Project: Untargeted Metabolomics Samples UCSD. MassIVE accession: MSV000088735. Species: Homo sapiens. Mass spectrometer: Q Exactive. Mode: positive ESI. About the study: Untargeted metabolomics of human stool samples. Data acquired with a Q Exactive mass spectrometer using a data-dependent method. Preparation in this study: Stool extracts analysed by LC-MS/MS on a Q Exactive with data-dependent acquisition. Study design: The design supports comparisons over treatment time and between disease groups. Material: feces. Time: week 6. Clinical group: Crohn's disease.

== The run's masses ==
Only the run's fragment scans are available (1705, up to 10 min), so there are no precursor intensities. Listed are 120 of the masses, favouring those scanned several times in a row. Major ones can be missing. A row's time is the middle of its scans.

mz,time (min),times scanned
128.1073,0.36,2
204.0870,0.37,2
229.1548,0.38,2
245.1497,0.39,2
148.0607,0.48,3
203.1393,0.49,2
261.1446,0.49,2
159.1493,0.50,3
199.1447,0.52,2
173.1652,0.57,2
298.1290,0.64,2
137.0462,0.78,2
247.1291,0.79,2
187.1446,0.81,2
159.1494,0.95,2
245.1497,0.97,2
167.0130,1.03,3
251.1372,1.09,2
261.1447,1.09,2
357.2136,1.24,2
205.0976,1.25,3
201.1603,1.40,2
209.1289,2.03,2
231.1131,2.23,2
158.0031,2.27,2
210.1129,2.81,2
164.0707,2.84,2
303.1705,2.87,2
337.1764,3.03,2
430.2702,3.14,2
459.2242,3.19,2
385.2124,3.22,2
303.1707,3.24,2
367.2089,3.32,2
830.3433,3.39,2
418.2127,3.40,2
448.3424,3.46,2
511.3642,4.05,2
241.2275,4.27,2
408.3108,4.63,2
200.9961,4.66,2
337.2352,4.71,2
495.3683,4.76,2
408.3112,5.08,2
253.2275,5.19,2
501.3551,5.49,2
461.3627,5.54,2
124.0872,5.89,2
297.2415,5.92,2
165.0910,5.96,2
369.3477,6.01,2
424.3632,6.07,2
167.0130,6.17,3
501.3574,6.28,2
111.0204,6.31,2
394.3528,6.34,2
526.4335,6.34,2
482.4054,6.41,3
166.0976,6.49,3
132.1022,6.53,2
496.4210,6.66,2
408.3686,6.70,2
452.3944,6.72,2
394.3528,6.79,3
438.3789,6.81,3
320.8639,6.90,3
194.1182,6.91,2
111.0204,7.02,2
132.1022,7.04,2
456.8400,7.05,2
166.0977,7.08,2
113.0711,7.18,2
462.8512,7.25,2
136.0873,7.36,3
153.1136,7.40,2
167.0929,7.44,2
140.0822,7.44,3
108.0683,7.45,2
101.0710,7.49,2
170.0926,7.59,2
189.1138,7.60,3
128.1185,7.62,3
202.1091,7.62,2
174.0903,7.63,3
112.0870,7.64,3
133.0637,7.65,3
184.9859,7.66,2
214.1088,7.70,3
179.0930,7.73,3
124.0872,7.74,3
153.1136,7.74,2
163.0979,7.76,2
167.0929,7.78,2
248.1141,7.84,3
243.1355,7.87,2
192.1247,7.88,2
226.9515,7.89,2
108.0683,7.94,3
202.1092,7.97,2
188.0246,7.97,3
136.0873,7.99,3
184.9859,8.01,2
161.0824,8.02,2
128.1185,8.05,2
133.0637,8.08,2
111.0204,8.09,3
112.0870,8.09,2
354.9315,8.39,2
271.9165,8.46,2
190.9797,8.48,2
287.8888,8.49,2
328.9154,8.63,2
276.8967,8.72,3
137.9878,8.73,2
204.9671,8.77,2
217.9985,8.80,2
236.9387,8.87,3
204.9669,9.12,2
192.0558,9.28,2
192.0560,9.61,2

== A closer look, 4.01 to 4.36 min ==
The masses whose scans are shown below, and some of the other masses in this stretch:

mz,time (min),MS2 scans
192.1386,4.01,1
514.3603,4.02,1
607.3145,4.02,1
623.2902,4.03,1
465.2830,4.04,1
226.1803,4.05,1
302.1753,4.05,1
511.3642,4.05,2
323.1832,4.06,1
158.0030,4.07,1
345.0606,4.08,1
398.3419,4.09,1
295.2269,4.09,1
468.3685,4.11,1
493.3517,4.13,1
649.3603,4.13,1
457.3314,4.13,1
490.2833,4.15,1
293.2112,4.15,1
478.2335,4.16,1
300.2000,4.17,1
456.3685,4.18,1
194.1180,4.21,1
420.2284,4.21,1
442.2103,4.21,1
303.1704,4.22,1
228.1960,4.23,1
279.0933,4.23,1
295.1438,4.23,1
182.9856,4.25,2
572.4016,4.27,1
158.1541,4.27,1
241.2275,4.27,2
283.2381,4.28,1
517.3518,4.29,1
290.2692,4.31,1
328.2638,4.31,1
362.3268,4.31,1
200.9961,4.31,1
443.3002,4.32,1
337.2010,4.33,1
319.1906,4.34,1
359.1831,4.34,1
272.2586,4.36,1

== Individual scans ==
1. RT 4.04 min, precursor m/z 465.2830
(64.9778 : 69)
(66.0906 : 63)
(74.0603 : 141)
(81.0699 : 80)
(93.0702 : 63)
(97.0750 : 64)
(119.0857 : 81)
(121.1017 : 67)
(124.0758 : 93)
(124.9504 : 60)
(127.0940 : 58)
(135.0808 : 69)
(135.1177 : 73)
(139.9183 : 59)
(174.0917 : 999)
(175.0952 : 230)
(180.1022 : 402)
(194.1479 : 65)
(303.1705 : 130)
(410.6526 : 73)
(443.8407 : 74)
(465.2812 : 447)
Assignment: Ion formula probably C24H42NaO7+. This ion alone may not settle the call. Much of the strong signal is not assigned to this ion.

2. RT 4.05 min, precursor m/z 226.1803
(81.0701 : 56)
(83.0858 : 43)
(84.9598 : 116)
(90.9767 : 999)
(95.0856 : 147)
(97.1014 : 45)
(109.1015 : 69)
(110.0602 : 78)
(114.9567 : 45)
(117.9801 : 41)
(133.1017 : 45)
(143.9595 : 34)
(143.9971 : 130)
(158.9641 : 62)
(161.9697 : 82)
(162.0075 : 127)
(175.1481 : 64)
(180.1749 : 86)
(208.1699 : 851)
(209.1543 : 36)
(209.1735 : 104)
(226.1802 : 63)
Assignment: The ion is C13H24NO2+. Much of the strong signal is not assigned to this ion.

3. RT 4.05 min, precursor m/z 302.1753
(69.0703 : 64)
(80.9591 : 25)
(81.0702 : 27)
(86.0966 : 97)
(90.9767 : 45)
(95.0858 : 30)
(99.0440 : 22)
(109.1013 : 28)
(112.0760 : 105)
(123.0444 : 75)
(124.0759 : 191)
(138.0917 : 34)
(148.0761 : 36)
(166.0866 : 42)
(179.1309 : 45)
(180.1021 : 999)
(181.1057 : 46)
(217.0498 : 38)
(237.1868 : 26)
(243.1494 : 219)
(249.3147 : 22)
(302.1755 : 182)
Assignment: C18H24NO3+; most likely C18H23NO3 as [M+H]+. No structure assigned. A better scan would help confirm this. Confidence 0.78.
Chance of each structure for C18H23NO3 [M+H]+:
0.15 O=C(C=CC=CCCc1ccc(O)c(O)c1)N1CCCCC1 (in silico)
0.85 none of these
Fragment ions:
69.0703: C5H9+
86.0966: C5H12N+
112.0760: C6H10NO+
123.0444: C7H7O2+
124.0759: C7H10NO+
166.0866: C9H12NO2+
180.1021: C10H14NO2+
302.1755: C18H24NO3+ (precursor)

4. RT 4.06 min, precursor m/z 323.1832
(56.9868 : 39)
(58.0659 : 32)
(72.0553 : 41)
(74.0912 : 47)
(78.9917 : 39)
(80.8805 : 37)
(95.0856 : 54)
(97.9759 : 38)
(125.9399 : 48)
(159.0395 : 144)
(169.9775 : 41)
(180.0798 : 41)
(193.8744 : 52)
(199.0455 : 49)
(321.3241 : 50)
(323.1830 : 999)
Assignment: The ion is C16H28NaO5+. This ion alone may not settle the call.

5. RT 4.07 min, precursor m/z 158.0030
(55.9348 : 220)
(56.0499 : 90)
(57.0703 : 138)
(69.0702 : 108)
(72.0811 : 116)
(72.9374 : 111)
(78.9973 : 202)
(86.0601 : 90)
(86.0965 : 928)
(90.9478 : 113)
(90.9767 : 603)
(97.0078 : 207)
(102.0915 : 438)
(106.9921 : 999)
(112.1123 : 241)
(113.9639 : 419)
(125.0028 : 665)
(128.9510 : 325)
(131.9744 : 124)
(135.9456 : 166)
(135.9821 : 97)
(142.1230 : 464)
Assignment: No annotation.

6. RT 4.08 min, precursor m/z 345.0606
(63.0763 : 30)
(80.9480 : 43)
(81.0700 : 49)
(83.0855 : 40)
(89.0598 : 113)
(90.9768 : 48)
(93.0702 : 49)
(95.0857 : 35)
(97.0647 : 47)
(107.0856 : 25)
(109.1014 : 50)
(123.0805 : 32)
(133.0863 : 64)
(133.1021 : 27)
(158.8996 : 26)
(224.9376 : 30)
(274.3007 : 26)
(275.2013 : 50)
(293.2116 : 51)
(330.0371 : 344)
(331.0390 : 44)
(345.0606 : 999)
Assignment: C17H13O8+; most likely C17H12O8 as [M+H]+. No structure assigned.

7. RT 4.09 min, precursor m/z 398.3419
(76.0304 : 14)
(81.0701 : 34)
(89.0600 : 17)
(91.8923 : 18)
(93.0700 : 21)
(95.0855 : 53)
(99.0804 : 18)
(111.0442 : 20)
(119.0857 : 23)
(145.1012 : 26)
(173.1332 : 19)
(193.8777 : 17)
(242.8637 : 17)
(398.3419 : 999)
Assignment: Ion formula probably C27H44NO+. Confidence 0.90.
Fragment ions:
76.0304: C6H4+•
81.0701: C6H9+
93.0700: C7H9+
95.0855: C7H11+
99.0804: C6H11O+
119.0857: C9H11+
145.1012: C11H13+
173.1332: C13H17+
398.3419: C27H44NO+ (precursor)

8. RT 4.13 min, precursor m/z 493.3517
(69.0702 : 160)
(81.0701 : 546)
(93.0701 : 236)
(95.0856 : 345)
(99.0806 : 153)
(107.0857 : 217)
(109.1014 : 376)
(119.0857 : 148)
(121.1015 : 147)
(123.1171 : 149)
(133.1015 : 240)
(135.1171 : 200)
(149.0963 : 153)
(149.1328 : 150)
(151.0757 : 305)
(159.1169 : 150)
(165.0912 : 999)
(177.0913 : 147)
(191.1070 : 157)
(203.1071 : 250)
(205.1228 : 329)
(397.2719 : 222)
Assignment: C29H49O6+; most likely C29H48O6 as [M+H]+. No structure assigned. Confidence 0.89.
Fragment ions:
69.0702: C5H9+
81.0701: C6H9+
93.0701: C7H9+
95.0856: C7H11+
99.0806: C6H11O+
107.0857: C8H11+
109.1014: C8H13+
119.0857: C9H11+
121.1015: C9H13+
123.1171: C9H15+
133.1015: C10H13+
135.1171: C10H15+
149.0963: C10H13O+
149.1328: C11H17+
151.0757: C9H11O2+
159.1169: C12H15+
165.0912: C10H13O2+
177.0913: C11H13O2+
191.1070: C12H15O2+
203.1071: C13H15O2+
205.1228: C13H17O2+

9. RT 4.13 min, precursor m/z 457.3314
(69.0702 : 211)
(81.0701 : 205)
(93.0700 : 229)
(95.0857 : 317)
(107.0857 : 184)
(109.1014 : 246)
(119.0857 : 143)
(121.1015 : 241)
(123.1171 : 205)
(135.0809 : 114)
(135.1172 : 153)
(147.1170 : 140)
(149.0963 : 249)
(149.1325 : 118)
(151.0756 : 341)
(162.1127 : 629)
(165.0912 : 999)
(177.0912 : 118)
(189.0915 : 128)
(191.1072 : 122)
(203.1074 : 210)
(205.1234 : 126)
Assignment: Comes out with scan 8, and the two masses fit one molecule, C29H48O6, as [M+H]+ there and [M+H-2H2O]+ here. The ion is then C29H45O4+.
Chance of each structure for C29H44O4 [M+H]+:
0.05 CC(=CCCC(C)=CCCC1(C)CCc2c(C)c(O)c(C)c(C)c2O1)CCC=C(CO)CO
0.04 CC1CCCC2(C)CCC3(C)C(=CC(=O)C4C5(C)CCC(O)C(C)(C(=O)O)C5CCC43C)C12
0.04 CC(C)=CCCC1=C2C(CC3(C)C2CC(O)C2C4(C)CCC(O)C(C)C4CCC23C)OC1=O
0.87 none of these
Fragment ions:
69.0702: C5H9+
81.0701: C6H9+
93.0700: C7H9+
95.0857: C7H11+
107.0857: C8H11+
109.1014: C8H13+
119.0857: C9H11+
121.1015: C9H13+
123.1171: C9H15+
135.0809: C9H11O+
135.1172: C10H15+
147.1170: C11H15+
149.0963: C10H13O+
149.1325: C11H17+
151.0756: C9H11O2+
165.0912: C10H13O2+
177.0912: C11H13O2+
189.0915: C12H13O2+
191.1072: C12H15O2+
203.1074: C13H15O2+
205.1234: C13H17O2+

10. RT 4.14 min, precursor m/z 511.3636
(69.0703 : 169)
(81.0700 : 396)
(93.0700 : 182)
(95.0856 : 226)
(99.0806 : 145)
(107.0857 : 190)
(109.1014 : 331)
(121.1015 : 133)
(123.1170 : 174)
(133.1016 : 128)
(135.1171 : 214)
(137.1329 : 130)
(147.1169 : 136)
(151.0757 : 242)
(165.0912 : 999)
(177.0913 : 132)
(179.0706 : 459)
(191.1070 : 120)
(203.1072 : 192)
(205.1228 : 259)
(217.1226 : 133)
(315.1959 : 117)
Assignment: C29H51O7+; most likely C29H50O7 as [M+H]+. No structure assigned. Confidence 0.76.
Chance of each structure for C29H50O7 [M+H]+:
0.12 CC1=C(C)C(=O)C(CCC(C)(O)CCCC(C)(O)CCCC(C)(O)CCC(O)C(C)(C)O)=C(C)C1=O (in silico)
0.88 none of these
Fragment ions:
69.0703: C5H9+
81.0700: C6H9+
93.0700: C7H9+
95.0856: C7H11+
99.0806: C6H11O+
107.0857: C8H11+
109.1014: C8H13+
121.1015: C9H13+
123.1170: C9H15+
133.1016: C10H13+
135.1171: C10H15+
137.1329: C10H17+
147.1169: C11H15+
151.0757: C9H11O2+
165.0912: C10H13O2+
177.0913: C11H13O2+
179.0706: C10H11O3+
191.1070: C12H15O2+
203.1072: C13H15O2+
205.1228: C13H17O2+
217.1226: C14H17O2+

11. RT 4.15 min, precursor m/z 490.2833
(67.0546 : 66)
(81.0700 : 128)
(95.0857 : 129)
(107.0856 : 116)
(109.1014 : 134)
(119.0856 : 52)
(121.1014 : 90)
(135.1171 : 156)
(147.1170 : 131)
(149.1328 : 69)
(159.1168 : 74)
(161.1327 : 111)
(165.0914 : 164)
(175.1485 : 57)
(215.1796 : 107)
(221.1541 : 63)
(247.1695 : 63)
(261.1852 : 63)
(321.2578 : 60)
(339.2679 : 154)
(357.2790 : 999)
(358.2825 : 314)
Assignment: The ion is C24H44NO7S+.

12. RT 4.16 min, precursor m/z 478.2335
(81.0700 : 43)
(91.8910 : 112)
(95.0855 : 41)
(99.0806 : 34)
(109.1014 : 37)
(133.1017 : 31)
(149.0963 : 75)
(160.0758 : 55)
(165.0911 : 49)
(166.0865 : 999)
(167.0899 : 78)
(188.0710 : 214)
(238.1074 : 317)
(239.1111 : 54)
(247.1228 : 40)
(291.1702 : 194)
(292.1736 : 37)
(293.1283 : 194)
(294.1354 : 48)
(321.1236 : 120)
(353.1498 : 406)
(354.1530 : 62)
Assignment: Small ions: 149.0963 C10H13O+. Tentative formulas, best first: C27H32N3O5+ 0.35.

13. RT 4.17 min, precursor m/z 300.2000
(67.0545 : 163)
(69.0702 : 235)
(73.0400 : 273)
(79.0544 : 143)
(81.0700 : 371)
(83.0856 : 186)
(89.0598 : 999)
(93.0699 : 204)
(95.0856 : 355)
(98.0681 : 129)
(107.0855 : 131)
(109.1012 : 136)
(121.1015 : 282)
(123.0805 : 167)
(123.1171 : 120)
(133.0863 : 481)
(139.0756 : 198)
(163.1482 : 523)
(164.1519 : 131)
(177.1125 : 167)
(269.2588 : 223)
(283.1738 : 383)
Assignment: Ion formula probably C16H30NO2S+. A better scan would help confirm this. Confidence 0.81.
Fragment ions:
67.0545: C5H7+
69.0702: C5H9+
79.0544: C6H7+
81.0700: C6H9+
83.0856: C6H11+
93.0699: C7H9+
95.0856: C7H11+
107.0855: C8H11+
109.1012: C8H13+
121.1015: C9H13+
123.0805: C8H11O+
123.1171: C9H15+
139.0756: C8H11O2+
163.1482: C12H19+
283.1738: C16H27O2S+ loss of NH3

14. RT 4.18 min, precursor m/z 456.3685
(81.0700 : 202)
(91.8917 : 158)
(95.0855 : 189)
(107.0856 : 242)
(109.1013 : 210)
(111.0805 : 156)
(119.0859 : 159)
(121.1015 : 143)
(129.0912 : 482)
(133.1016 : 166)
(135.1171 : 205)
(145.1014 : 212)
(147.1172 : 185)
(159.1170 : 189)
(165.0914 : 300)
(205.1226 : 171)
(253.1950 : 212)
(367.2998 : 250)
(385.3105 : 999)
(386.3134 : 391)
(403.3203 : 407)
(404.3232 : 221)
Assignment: [M+NH4]+ of C26H46O5; a weak lead is CC(O)C(O)CCC(C)C1CCC2C3C(O)CC4CC(O)CCC4(C)C3CC(O)C12C or something close to it. Confidence 0.51.
Chance of each structure for C26H46O5 [M+NH4]+:
0.22 CC(O)C(O)CCC(C)C1CCC2C3C(O)CC4CC(O)CCC4(C)C3CC(O)C12C
0.13 CC(CCC(O)CCO)C1CCC2C3C(O)CC4CC(O)CCC4(C)C3CC(O)C12C
0.65 none of these
Fragment ions:
81.0700: C6H9+
95.0855: C7H11+
107.0856: C8H11+
109.1013: C8H13+
111.0805: C7H11O+
119.0859: C9H11+
121.1015: C9H13+
129.0912: C7H13O2+
133.1016: C10H13+
135.1171: C10H15+
145.1014: C11H13+
147.1172: C11H15+
159.1170: C12H15+
165.0914: C10H13O2+
205.1226: C13H17O2+
367.2998: C26H39O+
385.3105: C26H41O2+
403.3203: C26H43O3+ loss of 2 H2O + NH3

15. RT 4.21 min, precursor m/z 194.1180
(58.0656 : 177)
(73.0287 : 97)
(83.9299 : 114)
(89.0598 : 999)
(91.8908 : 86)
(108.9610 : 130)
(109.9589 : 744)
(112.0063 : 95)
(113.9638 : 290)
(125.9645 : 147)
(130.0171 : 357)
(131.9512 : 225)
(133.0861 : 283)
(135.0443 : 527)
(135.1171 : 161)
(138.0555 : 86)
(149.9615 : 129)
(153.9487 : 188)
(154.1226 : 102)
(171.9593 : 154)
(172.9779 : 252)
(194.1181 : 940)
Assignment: Ion formula probably C11H16NO2+. Much of the strong signal is not assigned to this ion.

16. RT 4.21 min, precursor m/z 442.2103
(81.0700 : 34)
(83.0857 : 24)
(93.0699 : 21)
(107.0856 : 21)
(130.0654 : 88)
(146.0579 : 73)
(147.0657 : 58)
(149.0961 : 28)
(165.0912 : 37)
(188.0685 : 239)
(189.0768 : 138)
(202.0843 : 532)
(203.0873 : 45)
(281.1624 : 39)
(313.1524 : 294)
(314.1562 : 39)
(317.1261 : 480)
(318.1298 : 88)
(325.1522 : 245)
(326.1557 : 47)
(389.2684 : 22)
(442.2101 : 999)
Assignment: C25H29N3NaO3+; most likely C25H29N3O3 as [M+Na]+. No structure assigned. Confidence 0.77.
Fragment ions:
81.0700: C6H9+
83.0857: C6H11+
130.0654: C9H8N+
146.0579: C7H9NNaO+
149.0961: C10H13O+
165.0912: C10H13O2+
188.0685: C9H11NNaO2+
189.0768: C9H12NNaO2+•
202.0843: C10H13NNaO2+
281.1624: C16H22N2NaO+
313.1524: C16H22N2NaO3+
317.1261: C18H18N2NaO2+
325.1522: C17H22N2NaO3+
442.2101: C25H29N3NaO3+ (precursor)

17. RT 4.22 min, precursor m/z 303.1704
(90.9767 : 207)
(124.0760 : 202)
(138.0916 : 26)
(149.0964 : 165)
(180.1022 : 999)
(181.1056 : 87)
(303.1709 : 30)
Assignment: Ion formula probably C17H23N2O3+. Confidence 0.53.
Fragment ions:
124.0760: C7H10NO+
149.0964: C10H13O+
180.1022: C10H14NO2+
303.1709: C17H23N2O3+ (precursor)

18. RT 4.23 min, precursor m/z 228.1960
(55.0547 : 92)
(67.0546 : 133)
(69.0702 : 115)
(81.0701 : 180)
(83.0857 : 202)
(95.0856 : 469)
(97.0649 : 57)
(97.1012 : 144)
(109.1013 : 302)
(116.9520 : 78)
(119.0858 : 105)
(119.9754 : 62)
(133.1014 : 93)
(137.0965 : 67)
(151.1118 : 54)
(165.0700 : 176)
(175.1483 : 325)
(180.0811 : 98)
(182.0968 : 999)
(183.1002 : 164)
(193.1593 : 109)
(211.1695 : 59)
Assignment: The ion is C13H26NO2+. Confidence 1.00.
Fragment ions:
55.0547: C4H7+
67.0546: C5H7+
69.0702: C5H9+
81.0701: C6H9+
83.0857: C6H11+
95.0856: C7H11+
97.0649: C6H9O+
97.1012: C7H13+
109.1013: C8H13+
119.0858: C9H11+
133.1014: C10H13+
151.1118: C10H15O+
175.1483: C13H19+ loss of 2 H2O + NH3
193.1593: C13H21O+ loss of H2O + NH3
211.1695: C13H23O2+ loss of NH3

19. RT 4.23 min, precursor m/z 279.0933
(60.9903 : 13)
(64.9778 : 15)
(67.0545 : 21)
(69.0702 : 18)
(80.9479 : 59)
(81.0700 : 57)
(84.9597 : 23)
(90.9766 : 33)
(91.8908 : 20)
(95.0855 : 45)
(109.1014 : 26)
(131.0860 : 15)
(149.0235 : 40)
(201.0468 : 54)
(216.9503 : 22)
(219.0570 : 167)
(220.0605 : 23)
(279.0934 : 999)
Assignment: Ion formula probably C18H16OP+. A better scan would help confirm this.

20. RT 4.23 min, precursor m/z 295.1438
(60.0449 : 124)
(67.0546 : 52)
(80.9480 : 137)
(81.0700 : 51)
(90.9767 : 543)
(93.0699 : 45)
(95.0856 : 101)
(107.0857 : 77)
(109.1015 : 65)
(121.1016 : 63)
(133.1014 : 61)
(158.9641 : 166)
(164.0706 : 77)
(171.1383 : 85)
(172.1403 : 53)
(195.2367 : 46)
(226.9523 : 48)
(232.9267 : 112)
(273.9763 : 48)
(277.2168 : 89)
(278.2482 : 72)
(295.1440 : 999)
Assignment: Small ions: 171.1383 C10H19O2+, 133.1014 C10H13+, 121.1016 C9H13+, 109.1015 C8H13+, 107.0857 C8H11+, 95.0856 C7H11+, 93.0699 C7H9+, 81.0700 C6H9+, 67.0546 C5H7+, 60.0449 C2H6NO+.

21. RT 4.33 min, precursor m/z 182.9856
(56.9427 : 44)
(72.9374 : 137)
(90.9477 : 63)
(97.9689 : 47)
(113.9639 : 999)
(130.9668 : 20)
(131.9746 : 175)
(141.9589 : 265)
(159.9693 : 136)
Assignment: Likely inorganic or metal-containing ion. Confidence 0.80.

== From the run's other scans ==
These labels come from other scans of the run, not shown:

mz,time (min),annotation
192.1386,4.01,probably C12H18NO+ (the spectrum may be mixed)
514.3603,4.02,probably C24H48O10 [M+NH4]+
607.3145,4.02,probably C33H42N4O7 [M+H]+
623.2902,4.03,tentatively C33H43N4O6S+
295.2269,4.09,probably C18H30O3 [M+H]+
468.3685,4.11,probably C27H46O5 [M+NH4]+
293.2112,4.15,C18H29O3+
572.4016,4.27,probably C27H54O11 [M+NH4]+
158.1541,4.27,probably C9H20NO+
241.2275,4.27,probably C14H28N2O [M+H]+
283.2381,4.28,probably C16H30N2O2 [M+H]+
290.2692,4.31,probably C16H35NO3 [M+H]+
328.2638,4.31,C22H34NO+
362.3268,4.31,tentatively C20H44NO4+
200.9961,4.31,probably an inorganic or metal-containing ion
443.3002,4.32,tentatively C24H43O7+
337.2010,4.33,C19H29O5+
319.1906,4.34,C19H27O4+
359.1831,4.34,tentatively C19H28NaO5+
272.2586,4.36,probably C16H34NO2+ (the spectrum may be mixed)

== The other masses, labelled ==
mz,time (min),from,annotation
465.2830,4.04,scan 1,tentatively C24H42NaO7+ (the spectrum may be mixed)
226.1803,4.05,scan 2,probably C13H24NO2+ (the spectrum may be mixed)
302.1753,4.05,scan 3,probably C18H23NO3 [M+H]+
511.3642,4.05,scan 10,probably C29H50O7 [M+H]+
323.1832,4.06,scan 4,probably C16H28NaO5+
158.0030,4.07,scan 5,no label
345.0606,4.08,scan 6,probably C17H12O8 [M+H]+
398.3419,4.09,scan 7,tentatively C27H44NO+
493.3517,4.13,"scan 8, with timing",probably [M+H-H2O]+ of the molecule that gives 511.3642 (C29H50O7)
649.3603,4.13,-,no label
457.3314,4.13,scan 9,tentatively C29H45O4+
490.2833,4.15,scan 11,probably C24H44NO7S+
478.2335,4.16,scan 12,no label
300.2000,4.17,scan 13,tentatively C16H30NO2S+
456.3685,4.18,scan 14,"tentatively CC(O)C(O)CCC(C)C1CCC2C3C(O)CC4CC(O)CCC4(C)C3CC(O)C12C or an isomer, C26H46O5 [M+NH4]+"
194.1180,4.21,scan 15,tentatively C11H16NO2+ (the spectrum may be mixed)
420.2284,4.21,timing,probably [M+H]+ of the molecule that gives 442.2103 (C25H29N3O3)
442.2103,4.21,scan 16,probably C25H29N3O3 [M+Na]+
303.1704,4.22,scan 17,tentatively C17H23N2O3+
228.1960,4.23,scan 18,C13H26NO2+
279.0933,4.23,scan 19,tentatively C18H16OP+
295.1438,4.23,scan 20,no label
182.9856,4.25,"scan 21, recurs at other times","probably an inorganic or metal-containing ion (perhaps background, or a peak's tail)"
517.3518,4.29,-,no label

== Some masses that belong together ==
- At 4.05 min, 2 masses probably come from one molecule, C29H50O7: 511.3642 [M+H]+ and 493.3517 [M+H-H2O]+.
- At 4.21 min, 2 masses probably come from one molecule, C25H29N3O3: 442.2103 [M+Na]+ and 420.2284 [M+H]+.